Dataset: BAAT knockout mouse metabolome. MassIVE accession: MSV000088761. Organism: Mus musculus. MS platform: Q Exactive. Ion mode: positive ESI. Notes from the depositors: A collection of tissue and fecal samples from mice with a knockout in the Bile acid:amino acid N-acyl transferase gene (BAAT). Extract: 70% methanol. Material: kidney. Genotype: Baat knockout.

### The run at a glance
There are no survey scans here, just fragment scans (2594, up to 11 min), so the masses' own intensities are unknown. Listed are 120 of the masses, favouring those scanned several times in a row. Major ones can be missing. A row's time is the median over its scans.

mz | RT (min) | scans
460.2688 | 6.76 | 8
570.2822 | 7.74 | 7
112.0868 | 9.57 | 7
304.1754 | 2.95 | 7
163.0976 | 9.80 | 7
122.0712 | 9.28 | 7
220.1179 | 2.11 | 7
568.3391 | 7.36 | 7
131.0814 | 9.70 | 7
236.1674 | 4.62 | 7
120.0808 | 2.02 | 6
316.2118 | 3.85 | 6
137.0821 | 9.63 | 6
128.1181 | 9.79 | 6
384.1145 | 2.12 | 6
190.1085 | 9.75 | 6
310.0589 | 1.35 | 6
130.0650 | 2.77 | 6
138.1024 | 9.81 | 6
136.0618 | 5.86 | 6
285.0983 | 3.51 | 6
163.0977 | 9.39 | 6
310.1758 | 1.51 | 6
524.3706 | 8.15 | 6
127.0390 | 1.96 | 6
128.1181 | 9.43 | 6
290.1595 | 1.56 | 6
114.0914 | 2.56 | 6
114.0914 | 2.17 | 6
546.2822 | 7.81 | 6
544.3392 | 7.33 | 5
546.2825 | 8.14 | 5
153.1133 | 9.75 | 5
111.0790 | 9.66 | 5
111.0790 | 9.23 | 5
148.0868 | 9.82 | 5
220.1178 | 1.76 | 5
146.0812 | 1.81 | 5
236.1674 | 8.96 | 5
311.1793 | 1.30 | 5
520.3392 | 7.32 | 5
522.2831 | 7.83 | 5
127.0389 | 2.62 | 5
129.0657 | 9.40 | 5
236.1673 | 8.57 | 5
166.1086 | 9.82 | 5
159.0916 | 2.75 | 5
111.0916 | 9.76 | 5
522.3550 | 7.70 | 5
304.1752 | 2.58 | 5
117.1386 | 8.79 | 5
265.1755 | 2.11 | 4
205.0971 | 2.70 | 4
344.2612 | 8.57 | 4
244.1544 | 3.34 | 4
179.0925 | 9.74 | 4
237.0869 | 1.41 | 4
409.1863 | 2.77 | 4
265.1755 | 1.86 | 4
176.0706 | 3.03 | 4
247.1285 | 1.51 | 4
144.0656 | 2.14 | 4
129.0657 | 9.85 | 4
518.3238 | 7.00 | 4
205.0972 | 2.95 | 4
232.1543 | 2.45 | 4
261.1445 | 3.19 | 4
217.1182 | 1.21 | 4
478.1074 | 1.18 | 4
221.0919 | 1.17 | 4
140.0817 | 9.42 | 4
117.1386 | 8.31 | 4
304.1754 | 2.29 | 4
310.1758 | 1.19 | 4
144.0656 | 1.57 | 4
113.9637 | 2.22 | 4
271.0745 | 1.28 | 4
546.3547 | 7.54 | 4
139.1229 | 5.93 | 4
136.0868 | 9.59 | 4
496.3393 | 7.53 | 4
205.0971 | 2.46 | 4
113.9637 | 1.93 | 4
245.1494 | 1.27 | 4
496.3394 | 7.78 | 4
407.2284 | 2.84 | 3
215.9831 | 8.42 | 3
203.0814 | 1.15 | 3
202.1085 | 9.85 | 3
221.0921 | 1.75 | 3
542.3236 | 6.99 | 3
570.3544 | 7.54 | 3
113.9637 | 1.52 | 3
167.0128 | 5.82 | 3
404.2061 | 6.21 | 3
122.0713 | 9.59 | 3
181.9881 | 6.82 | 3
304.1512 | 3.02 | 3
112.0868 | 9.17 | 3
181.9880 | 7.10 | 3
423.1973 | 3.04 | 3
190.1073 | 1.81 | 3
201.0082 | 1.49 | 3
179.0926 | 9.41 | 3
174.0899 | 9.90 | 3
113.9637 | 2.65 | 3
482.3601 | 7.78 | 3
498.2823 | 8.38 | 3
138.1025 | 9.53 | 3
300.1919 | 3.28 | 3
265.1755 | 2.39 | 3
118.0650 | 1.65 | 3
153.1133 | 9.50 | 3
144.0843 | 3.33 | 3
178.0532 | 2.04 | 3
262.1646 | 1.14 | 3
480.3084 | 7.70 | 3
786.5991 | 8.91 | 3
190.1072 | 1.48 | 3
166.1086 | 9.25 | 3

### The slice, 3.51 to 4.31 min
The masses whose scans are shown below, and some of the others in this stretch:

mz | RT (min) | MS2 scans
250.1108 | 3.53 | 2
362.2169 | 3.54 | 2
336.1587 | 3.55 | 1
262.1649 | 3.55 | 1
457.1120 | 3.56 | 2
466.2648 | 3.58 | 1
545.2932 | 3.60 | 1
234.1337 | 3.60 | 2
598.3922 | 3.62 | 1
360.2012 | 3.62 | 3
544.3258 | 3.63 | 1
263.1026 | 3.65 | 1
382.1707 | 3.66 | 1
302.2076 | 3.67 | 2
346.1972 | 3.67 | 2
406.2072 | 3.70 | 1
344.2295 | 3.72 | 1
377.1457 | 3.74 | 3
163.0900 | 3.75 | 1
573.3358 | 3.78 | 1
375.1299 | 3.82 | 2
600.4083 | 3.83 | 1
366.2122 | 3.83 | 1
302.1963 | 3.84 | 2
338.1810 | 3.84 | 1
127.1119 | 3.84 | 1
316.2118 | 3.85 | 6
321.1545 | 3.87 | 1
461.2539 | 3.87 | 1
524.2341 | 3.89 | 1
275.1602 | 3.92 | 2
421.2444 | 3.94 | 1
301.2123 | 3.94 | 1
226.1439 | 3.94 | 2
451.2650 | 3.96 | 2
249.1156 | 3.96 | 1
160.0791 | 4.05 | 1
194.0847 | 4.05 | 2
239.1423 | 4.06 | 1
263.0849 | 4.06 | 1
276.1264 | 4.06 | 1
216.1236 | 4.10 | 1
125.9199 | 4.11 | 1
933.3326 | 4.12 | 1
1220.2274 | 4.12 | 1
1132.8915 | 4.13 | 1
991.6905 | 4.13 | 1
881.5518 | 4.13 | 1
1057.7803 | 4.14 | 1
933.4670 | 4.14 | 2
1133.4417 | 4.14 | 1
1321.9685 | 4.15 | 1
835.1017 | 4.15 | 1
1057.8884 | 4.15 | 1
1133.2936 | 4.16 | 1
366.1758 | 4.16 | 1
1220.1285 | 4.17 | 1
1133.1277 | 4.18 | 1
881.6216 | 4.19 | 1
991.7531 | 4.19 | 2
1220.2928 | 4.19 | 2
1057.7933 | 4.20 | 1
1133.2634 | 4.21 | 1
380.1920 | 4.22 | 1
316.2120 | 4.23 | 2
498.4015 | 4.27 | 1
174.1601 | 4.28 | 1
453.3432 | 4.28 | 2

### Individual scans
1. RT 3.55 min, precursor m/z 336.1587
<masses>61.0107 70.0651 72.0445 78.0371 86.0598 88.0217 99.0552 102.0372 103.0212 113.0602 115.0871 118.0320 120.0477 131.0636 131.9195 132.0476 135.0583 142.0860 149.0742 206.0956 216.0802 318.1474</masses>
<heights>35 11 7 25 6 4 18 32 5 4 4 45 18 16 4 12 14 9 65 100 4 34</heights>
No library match. Formula candidates: C13H26N3O5S+, score 0.59. The first would be C13H25N3O5S as [M+H]+. Assuming C13H26N3O5S+: fragments: 318.1474 C13H24N3O4S+, 216.0802 C8H14N3O2S+, 206.0956 C7H16N3O2S+, 149.0742 C5H13N2OS+, 142.0860 C7H12NO2+, 135.0583 C4H11N2OS+, 132.0476 C5H10NOS+, 131.0636 C5H11N2S+, 120.0477 C4H10NOS+, 118.0320 C4H8NOS+, 115.0871 C5H11N2O+, 113.0602 C6H9O2+, 103.0212 C4H7OS+, 102.0372 C4H8NS+, 99.0552 C4H7N2O+, 88.0217 C3H6NS+, 86.0598 C4H8NO+, 78.0371 C2H8NS+, 72.0445 C3H6NO+, 70.0651 C4H8N+, 61.0107 C2H5S+. Precursor loses H2O to 318.1474.

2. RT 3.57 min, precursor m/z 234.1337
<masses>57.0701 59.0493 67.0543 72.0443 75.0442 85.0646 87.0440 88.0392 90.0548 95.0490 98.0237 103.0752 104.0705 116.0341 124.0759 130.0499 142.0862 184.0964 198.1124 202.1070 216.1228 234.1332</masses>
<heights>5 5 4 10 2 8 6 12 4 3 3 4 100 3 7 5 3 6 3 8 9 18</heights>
[M+H]+ of C10H19NO5; best candidate, uncertain: Methyl pantothenate, COC(=O)CCNC(=O)C(O)C(C)(C)CO. Estimated probability 0.65.
Ranked candidates for C10H19NO5 [M+H]+:
  Methyl pantothenate, COC(=O)CCNC(=O)C(O)C(C)(C)CO 65%
  none of these 35%
Peak assignments:
  57.0701: C4H9+
  59.0493: C3H7O+
  67.0543: C5H7+
  72.0443: C3H6NO+
  85.0646: C5H9O+
  87.0440: C4H7O2+
  88.0392: C3H6NO2+
  90.0548: C3H8NO2+
  103.0752: C5H11O2+
  104.0705: C4H10NO2+
  124.0759: C7H10NO+
  130.0499: C5H8NO3+
  184.0964: C9H14NO3+
  202.1070: C9H16NO4+
  216.1228: C10H18NO4+
  234.1332: C10H20NO5+ precursor

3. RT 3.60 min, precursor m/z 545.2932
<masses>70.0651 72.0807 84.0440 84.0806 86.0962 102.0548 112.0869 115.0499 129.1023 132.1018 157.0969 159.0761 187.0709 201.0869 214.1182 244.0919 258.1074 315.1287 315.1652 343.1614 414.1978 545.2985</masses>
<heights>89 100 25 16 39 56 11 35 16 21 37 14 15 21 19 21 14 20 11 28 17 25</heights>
Tentative composition C23H41N6O9+. Estimated probability 0.71.
Peak assignments:
  70.0651: C4H8N+
  72.0807: C4H10N+
  84.0440: C4H6NO+
  84.0806: C5H10N+
  86.0962: C5H12N+
  102.0548: C4H8NO2+
  112.0869: C5H10N3+
  115.0499: C4H7N2O2+
  129.1023: C6H13N2O+
  132.1018: C6H14NO2+
  157.0969: C7H13N2O2+
  159.0761: C6H11N2O3+
  187.0709: C7H11N2O4+
  201.0869: C8H13N2O4+
  214.1182: C9H16N3O3+
  244.0919: C9H14N3O5+
  258.1074: C10H16N3O5+
  315.1287: C12H19N4O6+
  343.1614: C14H23N4O6+
  414.1978: C17H28N5O7+
  545.2985: C23H41N6O9+ precursor

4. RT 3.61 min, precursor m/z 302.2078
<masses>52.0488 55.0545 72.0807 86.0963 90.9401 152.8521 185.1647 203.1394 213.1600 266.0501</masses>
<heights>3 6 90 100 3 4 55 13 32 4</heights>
[M+H]+ of C14H27N3O4; a weak lead is Ile-Val-Ala, CCC(C)C(N)C(=O)NC(C(=O)NC(C)C(=O)O)C(C)C or something close to it. Estimated probability 0.51. Class: Polypeptides.
Ranked candidates for C14H27N3O4 [M+H]+:
  Ile-Val-Ala, CCC(C)C(N)C(=O)NC(C(=O)NC(C)C(=O)O)C(C)C 24%
  Val-Ile-Ala, CCC(C)C(NC(=O)C(N)C(C)C)C(=O)NC(C)C(=O)O 4%
  Leu-Val-Ala, CC(C)CC(N)C(=O)NC(C(=O)NC(C)C(=O)O)C(C)C 3%
  none of these 69%
Peak assignments:
  55.0545: C4H7+
  72.0807: C4H10N+
  86.0963: C5H12N+
  185.1647: C10H21N2O+
  203.1394: C9H19N2O3+
  213.1600: C11H21N2O2+

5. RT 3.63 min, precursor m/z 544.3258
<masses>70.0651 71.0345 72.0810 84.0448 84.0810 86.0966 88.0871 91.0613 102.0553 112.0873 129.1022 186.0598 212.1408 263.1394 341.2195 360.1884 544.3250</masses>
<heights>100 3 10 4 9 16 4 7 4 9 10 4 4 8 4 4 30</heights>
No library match. No confident formula. By mass alone: 129.1022 C6H13N2O+, 86.0966 C5H12N+, 84.0810 C5H10N+, 72.0810 C4H10N+, 70.0651 C4H8N+. Commonly read as 86.0966 (leucine or isoleucine immonium), 70.0651 (proline immonium), though other structures fit.

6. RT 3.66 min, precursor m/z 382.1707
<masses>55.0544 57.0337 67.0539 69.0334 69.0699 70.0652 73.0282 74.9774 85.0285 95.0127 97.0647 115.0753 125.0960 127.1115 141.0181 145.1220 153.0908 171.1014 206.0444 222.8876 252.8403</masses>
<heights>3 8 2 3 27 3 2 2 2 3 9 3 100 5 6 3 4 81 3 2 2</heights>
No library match. Formula candidates: C15H28NO10+, score 0.87. The first would be C15H24O10 as [M+NH4]+. Assuming C15H28NO10+: assigned ions: 171.1014 C9H15O3+, 141.0181 C6H5O4+, 127.1115 C8H15O+, 125.0960 C8H13O+, 97.0647 C6H9O+, 69.0699 C5H9+, 57.0337 C3H5O+.

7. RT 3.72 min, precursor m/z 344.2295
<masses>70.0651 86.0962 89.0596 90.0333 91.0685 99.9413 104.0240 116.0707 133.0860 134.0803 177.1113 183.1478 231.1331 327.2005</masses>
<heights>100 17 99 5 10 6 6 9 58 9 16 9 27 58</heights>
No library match. No confident formula. By mass alone: 133.0860 C6H13O3+, 116.0707 C5H10NO2+, 90.0333 C6H4N+, 89.0596 C4H9O2+, 86.0962 C5H12N+, 70.0651 C4H8N+. Commonly read as 133.0860 (polyethylene glycol unit), 89.0596 (polyethylene glycol unit), 86.0962 (leucine or isoleucine immonium), though other structures fit.

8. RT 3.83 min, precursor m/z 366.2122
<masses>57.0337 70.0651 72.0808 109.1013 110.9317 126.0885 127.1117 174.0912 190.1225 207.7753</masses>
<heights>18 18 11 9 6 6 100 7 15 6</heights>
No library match. Formula candidates: C16H32NO8+, score 0.76. Assuming C16H32NO8+: peaks explained: 190.1225 C12H16NO+, 174.0912 C11H12NO+, 127.1117 C8H15O+, 109.1013 C8H13+, 57.0337 C3H5O+.

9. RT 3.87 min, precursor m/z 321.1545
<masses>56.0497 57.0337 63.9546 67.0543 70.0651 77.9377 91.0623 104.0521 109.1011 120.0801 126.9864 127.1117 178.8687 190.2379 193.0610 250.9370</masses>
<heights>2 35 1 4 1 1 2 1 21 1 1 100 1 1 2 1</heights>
[M+H]+ of C14H24O8; a weak lead is Octanoylglucuronide, CCCCCCCC(=O)OC1OC(C(=O)O)C(O)C(O)C1O or something close to it. Estimated probability 0.51.
Ranked candidates for C14H24O8 [M+H]+:
  Octanoylglucuronide, CCCCCCCC(=O)OC1OC(C(=O)O)C(O)C(O)C1O 44%
  none of these 56%
Peak assignments:
  57.0337: C3H5O+
  67.0543: C5H7+
  109.1011: C8H13+
  127.1117: C8H15O+

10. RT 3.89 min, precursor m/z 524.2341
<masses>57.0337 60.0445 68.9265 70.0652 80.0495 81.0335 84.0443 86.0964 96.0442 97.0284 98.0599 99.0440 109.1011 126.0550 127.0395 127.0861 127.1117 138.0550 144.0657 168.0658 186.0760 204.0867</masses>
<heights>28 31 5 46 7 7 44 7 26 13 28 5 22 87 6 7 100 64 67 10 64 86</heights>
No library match. Formula candidates: C22H38NO13+, score 0.80. Assuming C22H38NO13+: fragment formulas: 204.0867 C8H14NO5+, 186.0760 C8H12NO4+, 168.0658 C8H10NO3+, 127.1117 C8H15O+, 127.0395 C6H7O3+, 109.1011 C8H13+, 99.0440 C5H7O2+, 97.0284 C5H5O2+, 81.0335 C5H5O+, 57.0337 C3H5O+.

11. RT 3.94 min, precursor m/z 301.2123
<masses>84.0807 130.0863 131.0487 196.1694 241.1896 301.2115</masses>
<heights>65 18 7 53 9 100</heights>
Tentative composition C15H29N2O4+. Estimated probability 0.55. Class: Carboxylic acids and derivatives.
Peak assignments:
  84.0807: C5H10N+
  130.0863: C6H12NO2+
  131.0487: C9H7O+
  196.1694: C12H22NO+
  301.2115: C15H29N2O4+ precursor

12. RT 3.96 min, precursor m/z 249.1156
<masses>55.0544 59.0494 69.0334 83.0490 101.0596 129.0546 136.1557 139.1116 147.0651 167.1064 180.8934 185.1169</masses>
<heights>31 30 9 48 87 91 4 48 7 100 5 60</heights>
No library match. Formula candidates: C11H21O4S+, score 0.68. The first would be C11H20O4S as [M+H]+. Assuming C11H21O4S+: assigned product ions: 185.1169 C10H17O3+, 167.1064 C10H15O2+, 147.0651 C6H11O4+, 139.1116 C9H15O+, 129.0546 C6H9O3+, 101.0596 C5H9O2+, 83.0490 C5H7O+, 69.0334 C4H5O+, 59.0494 C3H7O+, 55.0544 C4H7+.

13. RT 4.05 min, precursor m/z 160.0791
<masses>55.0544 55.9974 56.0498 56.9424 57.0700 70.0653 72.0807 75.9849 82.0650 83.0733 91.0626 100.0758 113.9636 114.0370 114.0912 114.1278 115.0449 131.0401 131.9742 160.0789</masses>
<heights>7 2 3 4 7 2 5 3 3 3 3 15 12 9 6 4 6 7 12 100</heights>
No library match. No confident formula. Precursor loses C2H6O to 114.0370. By mass alone: 114.0912 C6H12NO+, 100.0758 C5H10NO+, 82.0650 C5H8N+, 72.0807 C4H10N+, 70.0653 C4H8N+, 57.0700 C4H9+, 56.0498 C3H6N+, 55.0544 C4H7+. Commonly read as 70.0653 (proline immonium), though other structures fit.

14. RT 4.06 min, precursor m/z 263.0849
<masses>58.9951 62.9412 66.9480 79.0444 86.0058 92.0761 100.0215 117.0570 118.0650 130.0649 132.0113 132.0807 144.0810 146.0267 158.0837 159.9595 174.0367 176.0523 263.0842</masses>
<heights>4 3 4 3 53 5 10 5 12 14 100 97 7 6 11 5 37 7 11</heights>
[M+H]+ of C13H14N2O2S; best candidate, uncertain: 2-(1H-indol-3-ylmethyl)-1,3-thiazolidine-4-carboxylic acid, O=C(O)C1CSC(Cc2c[nH]c3ccccc23)N1. Estimated probability 0.54. Class: Carboxylic acids and derivatives.
Ranked candidates for C13H14N2O2S [M+H]+:
  2-(1H-indol-3-ylmethyl)-1,3-thiazolidine-4-carboxylic acid, O=C(O)C1CSC(Cc2c[nH]c3ccccc23)N1 54%
  none of these 46%
Peak assignments:
  58.9951: C2H3S+
  86.0058: C3H4NS+
  100.0215: C4H6NS+
  118.0650: C8H8N+
  130.0649: C9H8N+
  132.0113: C4H6NO2S+
  132.0807: C9H10N+
  144.0810: C10H10N+
  146.0267: C5H8NO2S+
  158.0837: C10H10N2+•
  174.0367: C10H8NS+
  176.0523: C10H10NS+
  263.0842: C13H15N2O2S+ precursor

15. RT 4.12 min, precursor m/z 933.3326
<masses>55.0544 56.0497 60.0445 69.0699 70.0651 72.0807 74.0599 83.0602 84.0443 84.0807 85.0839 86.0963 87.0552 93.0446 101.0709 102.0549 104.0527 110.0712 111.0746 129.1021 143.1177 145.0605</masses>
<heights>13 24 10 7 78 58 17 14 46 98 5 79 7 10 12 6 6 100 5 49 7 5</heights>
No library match. No confident formula. By mass alone: 145.0605 C5H9N2O3+, 143.1177 C7H15N2O+, 129.1021 C6H13N2O+, 110.0712 C5H8N3+, 102.0549 C4H8NO2+, 101.0709 C4H9N2O+, 93.0446 C5H5N2+, 87.0552 C3H7N2O+, 86.0963 C5H12N+, 84.0807 C5H10N+, 84.0443 C4H6NO+, 83.0602 C4H7N2+, 74.0599 C3H8NO+, 72.0807 C4H10N+, 70.0651 C4H8N+, 69.0699 C5H9+, 60.0445 C2H6NO+, 56.0497 C3H6N+, 55.0544 C4H7+. Commonly read as 110.0712 (histidine immonium), 86.0963 (leucine or isoleucine immonium), 84.0807 (lysine or pipecolate immonium), though other structures fit.

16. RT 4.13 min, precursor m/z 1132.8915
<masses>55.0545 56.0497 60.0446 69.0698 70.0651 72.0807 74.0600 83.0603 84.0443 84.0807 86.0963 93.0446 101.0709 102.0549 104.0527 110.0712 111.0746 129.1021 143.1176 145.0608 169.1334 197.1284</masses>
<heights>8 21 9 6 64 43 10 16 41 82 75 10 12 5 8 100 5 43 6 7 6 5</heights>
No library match. No confident formula. By mass alone: 169.1334 C9H17N2O+, 145.0608 C5H9N2O3+, 143.1176 C7H15N2O+, 129.1021 C6H13N2O+, 110.0712 C5H8N3+, 102.0549 C4H8NO2+, 101.0709 C4H9N2O+, 93.0446 C5H5N2+, 86.0963 C5H12N+, 84.0807 C5H10N+, 84.0443 C4H6NO+, 83.0603 C4H7N2+, 74.0600 C3H8NO+, 72.0807 C4H10N+, 70.0651 C4H8N+, 69.0698 C5H9+, 60.0446 C2H6NO+, 56.0497 C3H6N+, 55.0545 C4H7+. Commonly read as 110.0712 (histidine immonium), 86.0963 (leucine or isoleucine immonium), 84.0807 (lysine or pipecolate immonium), though other structures fit.

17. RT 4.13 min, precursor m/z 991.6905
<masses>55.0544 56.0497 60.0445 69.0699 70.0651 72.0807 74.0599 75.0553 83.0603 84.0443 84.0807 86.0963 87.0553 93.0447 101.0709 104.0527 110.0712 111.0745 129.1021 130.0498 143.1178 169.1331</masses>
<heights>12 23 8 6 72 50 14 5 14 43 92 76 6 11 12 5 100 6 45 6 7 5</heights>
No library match. No confident formula. By mass alone: 143.1178 C7H15N2O+, 130.0498 C5H8NO3+, 129.1021 C6H13N2O+, 110.0712 C5H8N3+, 101.0709 C4H9N2O+, 93.0447 C5H5N2+, 87.0553 C3H7N2O+, 86.0963 C5H12N+, 84.0807 C5H10N+, 84.0443 C4H6NO+, 83.0603 C4H7N2+, 75.0553 C2H7N2O+, 74.0599 C3H8NO+, 72.0807 C4H10N+, 70.0651 C4H8N+, 69.0699 C5H9+, 60.0445 C2H6NO+, 56.0497 C3H6N+, 55.0544 C4H7+. Commonly read as 110.0712 (histidine immonium), 86.0963 (leucine or isoleucine immonium), 84.0807 (lysine or pipecolate immonium), though other structures fit.

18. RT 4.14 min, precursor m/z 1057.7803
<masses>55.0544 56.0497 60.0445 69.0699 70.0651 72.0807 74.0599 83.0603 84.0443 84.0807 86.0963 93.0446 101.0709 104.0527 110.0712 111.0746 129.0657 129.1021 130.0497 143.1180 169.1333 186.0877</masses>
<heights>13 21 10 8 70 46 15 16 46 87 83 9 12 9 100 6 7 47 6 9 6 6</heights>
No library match. No confident formula. By mass alone: 169.1333 C9H17N2O+, 143.1180 C7H15N2O+, 130.0497 C5H8NO3+, 129.1021 C6H13N2O+, 129.0657 C5H9N2O2+, 110.0712 C5H8N3+, 101.0709 C4H9N2O+, 93.0446 C5H5N2+, 86.0963 C5H12N+, 84.0807 C5H10N+, 84.0443 C4H6NO+, 83.0603 C4H7N2+, 74.0599 C3H8NO+, 72.0807 C4H10N+, 70.0651 C4H8N+, 69.0699 C5H9+, 60.0445 C2H6NO+, 56.0497 C3H6N+, 55.0544 C4H7+. Commonly read as 110.0712 (histidine immonium), 86.0963 (leucine or isoleucine immonium), 84.0807 (lysine or pipecolate immonium), though other structures fit.

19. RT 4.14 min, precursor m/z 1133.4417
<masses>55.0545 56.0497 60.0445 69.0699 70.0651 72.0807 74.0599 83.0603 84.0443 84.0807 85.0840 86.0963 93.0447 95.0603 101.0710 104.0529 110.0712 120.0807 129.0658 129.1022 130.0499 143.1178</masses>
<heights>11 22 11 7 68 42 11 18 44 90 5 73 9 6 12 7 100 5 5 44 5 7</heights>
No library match. No confident formula. By mass alone: 143.1178 C7H15N2O+, 130.0499 C5H8NO3+, 129.1022 C6H13N2O+, 129.0658 C5H9N2O2+, 120.0807 C8H10N+, 110.0712 C5H8N3+, 101.0710 C4H9N2O+, 95.0603 C5H7N2+, 93.0447 C5H5N2+, 86.0963 C5H12N+, 84.0807 C5H10N+, 84.0443 C4H6NO+, 83.0603 C4H7N2+, 74.0599 C3H8NO+, 72.0807 C4H10N+, 70.0651 C4H8N+, 69.0699 C5H9+, 60.0445 C2H6NO+, 56.0497 C3H6N+, 55.0545 C4H7+. Commonly read as 110.0712 (histidine immonium), 86.0963 (leucine or isoleucine immonium), 84.0807 (lysine or pipecolate immonium), though other structures fit.

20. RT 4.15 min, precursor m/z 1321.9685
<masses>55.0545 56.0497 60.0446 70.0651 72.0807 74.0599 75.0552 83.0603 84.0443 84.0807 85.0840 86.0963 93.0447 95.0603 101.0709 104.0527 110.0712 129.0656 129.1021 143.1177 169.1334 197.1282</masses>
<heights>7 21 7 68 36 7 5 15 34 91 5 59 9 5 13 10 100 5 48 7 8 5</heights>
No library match. No confident formula. By mass alone: 169.1334 C9H17N2O+, 143.1177 C7H15N2O+, 129.1021 C6H13N2O+, 110.0712 C5H8N3+, 101.0709 C4H9N2O+, 95.0603 C5H7N2+, 93.0447 C5H5N2+, 86.0963 C5H12N+, 84.0807 C5H10N+, 84.0443 C4H6NO+, 83.0603 C4H7N2+, 74.0599 C3H8NO+, 72.0807 C4H10N+, 70.0651 C4H8N+, 60.0446 C2H6NO+, 56.0497 C3H6N+, 55.0545 C4H7+. Commonly read as 110.0712 (histidine immonium), 86.0963 (leucine or isoleucine immonium), 84.0807 (lysine or pipecolate immonium), though other structures fit.

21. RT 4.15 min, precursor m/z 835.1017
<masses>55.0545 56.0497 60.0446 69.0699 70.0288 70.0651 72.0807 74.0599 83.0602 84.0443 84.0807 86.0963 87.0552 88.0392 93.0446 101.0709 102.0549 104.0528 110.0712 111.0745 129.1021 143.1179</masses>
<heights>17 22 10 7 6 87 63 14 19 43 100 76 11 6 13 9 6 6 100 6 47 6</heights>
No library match. No confident formula. By mass alone: 143.1179 C7H15N2O+, 129.1021 C6H13N2O+, 110.0712 C5H8N3+, 102.0549 C4H8NO2+, 101.0709 C4H9N2O+, 93.0446 C5H5N2+, 88.0392 C3H6NO2+, 87.0552 C3H7N2O+, 86.0963 C5H12N+, 84.0807 C5H10N+, 84.0443 C4H6NO+, 83.0602 C4H7N2+, 74.0599 C3H8NO+, 72.0807 C4H10N+, 70.0651 C4H8N+, 70.0288 C3H4NO+, 69.0699 C5H9+, 60.0446 C2H6NO+, 56.0497 C3H6N+, 55.0545 C4H7+. Commonly read as 110.0712 (histidine immonium), 86.0963 (leucine or isoleucine immonium), 84.0807 (lysine or pipecolate immonium), though other structures fit.

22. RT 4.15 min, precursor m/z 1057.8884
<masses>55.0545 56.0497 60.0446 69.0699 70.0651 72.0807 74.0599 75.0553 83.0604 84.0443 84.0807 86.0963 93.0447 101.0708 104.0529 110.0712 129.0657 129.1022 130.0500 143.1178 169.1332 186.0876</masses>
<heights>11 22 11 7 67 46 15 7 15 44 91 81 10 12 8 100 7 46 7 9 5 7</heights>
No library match. No confident formula. By mass alone: 143.1178 C7H15N2O+, 130.0500 C5H8NO3+, 129.1022 C6H13N2O+, 129.0657 C5H9N2O2+, 110.0712 C5H8N3+, 101.0708 C4H9N2O+, 93.0447 C5H5N2+, 86.0963 C5H12N+, 84.0807 C5H10N+, 84.0443 C4H6NO+, 83.0604 C4H7N2+, 75.0553 C2H7N2O+, 74.0599 C3H8NO+, 72.0807 C4H10N+, 70.0651 C4H8N+, 69.0699 C5H9+, 60.0446 C2H6NO+, 56.0497 C3H6N+, 55.0545 C4H7+. Commonly read as 110.0712 (histidine immonium), 86.0963 (leucine or isoleucine immonium), 84.0807 (lysine or pipecolate immonium), though other structures fit.

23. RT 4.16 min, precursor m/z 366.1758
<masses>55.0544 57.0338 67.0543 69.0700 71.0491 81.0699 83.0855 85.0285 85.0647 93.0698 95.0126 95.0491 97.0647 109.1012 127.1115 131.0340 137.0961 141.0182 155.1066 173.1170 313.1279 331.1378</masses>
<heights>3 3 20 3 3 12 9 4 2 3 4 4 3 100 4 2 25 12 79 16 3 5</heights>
C15H28NO9+; most likely C15H24O9 as [M+NH4]+. No structure assigned. Estimated probability 0.89.
Peak assignments:
  67.0543: C5H7+
  81.0699: C6H9+
  83.0855: C6H11+
  85.0285: C4H5O2+
  95.0126: C5H3O2+
  109.1012: C8H13+
  127.1115: C8H15O+
  137.0961: C9H13O+
  141.0182: C6H5O4+
  155.1066: C9H15O2+
  173.1170: C9H17O3+
  331.1378: C15H23O8+

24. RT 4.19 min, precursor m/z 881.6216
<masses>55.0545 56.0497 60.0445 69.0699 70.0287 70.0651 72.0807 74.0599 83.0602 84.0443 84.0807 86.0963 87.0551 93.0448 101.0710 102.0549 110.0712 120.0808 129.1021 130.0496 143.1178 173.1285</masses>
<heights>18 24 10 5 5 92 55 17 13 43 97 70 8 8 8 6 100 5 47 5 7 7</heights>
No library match. No confident formula. By mass alone: 173.1285 C8H17N2O2+, 143.1178 C7H15N2O+, 129.1021 C6H13N2O+, 120.0808 C8H10N+, 110.0712 C5H8N3+, 102.0549 C4H8NO2+, 101.0710 C4H9N2O+, 93.0448 C5H5N2+, 87.0551 C3H7N2O+, 86.0963 C5H12N+, 84.0807 C5H10N+, 84.0443 C4H6NO+, 83.0602 C4H7N2+, 74.0599 C3H8NO+, 72.0807 C4H10N+, 70.0651 C4H8N+, 70.0287 C3H4NO+, 60.0445 C2H6NO+, 56.0497 C3H6N+, 55.0545 C4H7+. Commonly read as 110.0712 (histidine immonium), 86.0963 (leucine or isoleucine immonium), 84.0807 (lysine or pipecolate immonium), though other structures fit.

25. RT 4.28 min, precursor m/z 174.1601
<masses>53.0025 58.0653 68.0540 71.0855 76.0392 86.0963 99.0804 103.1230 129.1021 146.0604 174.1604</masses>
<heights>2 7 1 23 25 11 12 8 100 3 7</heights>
Tentative composition C8H20N3O+. Estimated probability 0.73.
Peak assignments:
  58.0653: C3H8N+
  71.0855: C5H11+
  86.0963: C5H12N+
  99.0804: C6H11O+
  103.1230: C5H15N2+
  129.1021: C6H13N2O+
  174.1604: C8H20N3O+ precursor

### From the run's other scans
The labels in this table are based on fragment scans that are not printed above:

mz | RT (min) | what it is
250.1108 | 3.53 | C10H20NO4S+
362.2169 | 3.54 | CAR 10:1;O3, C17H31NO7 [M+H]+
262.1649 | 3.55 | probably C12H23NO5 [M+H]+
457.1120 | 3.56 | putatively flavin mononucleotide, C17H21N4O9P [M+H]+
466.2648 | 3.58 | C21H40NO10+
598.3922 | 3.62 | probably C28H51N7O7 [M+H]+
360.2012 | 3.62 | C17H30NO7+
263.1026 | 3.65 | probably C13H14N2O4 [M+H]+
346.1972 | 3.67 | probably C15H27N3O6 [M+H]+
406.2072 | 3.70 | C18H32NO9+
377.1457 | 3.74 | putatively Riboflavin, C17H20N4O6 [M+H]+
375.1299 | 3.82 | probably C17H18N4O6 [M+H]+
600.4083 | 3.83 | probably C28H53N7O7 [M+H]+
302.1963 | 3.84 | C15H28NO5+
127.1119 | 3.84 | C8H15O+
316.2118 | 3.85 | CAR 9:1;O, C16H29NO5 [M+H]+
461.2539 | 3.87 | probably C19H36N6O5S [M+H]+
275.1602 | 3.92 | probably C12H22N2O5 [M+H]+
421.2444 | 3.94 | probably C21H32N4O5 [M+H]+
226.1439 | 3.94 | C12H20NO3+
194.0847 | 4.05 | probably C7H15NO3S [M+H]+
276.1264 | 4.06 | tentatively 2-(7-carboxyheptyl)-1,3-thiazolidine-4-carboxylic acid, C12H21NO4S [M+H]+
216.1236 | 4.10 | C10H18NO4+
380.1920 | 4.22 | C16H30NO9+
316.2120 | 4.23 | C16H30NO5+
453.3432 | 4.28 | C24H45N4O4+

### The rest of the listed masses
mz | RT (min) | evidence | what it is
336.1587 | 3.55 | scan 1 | no label
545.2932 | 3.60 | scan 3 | tentatively C23H41N6O9+
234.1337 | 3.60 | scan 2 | tentatively Methyl pantothenate, C10H19NO5 [M+H]+
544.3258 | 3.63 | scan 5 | no label
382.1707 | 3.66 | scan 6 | no label
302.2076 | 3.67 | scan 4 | tentatively Ile-Val-Ala or an isomer, C14H27N3O4 [M+H]+
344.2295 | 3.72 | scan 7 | no label
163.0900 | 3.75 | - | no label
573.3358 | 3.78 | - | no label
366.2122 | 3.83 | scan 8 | no label
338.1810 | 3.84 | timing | probably [M+NH4]+ of the molecule that gives 321.1545 (tentatively Octanoylglucuronide or an isomer)
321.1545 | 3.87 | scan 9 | tentatively Octanoylglucuronide or an isomer, C14H24O8 [M+H]+
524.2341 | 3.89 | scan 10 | no label
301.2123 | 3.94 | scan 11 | tentatively C15H29N2O4+
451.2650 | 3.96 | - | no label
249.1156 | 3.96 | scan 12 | no label
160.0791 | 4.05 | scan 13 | no label
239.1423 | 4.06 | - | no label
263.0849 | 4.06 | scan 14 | tentatively 2-(1H-indol-3-ylmethyl)-1,3-thiazolidine-4-carboxylic acid, C13H14N2O2S [M+H]+
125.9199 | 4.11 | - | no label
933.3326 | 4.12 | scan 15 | no label
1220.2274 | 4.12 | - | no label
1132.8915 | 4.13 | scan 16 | no label
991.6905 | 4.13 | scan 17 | no label
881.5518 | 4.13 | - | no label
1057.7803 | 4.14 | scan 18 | no label
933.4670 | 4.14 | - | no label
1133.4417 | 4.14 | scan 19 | no label
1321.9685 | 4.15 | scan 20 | no label
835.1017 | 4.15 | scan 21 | no label
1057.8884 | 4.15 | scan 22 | no label
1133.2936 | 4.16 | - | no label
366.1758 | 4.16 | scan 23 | probably C15H24O9 [M+NH4]+
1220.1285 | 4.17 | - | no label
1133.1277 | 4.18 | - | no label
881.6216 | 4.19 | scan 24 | no label
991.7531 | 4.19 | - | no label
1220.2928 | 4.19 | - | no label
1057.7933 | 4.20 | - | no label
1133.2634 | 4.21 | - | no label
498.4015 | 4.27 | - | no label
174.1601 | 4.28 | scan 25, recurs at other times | tentatively C8H20N3O+ (perhaps background, or a peak's tail)

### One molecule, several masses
- At 3.87 min, 2 masses probably come from one molecule, tentatively Octanoylglucuronide or an isomer (C14H24O8): 321.1545 [M+H]+ and 338.1810 [M+NH4]+.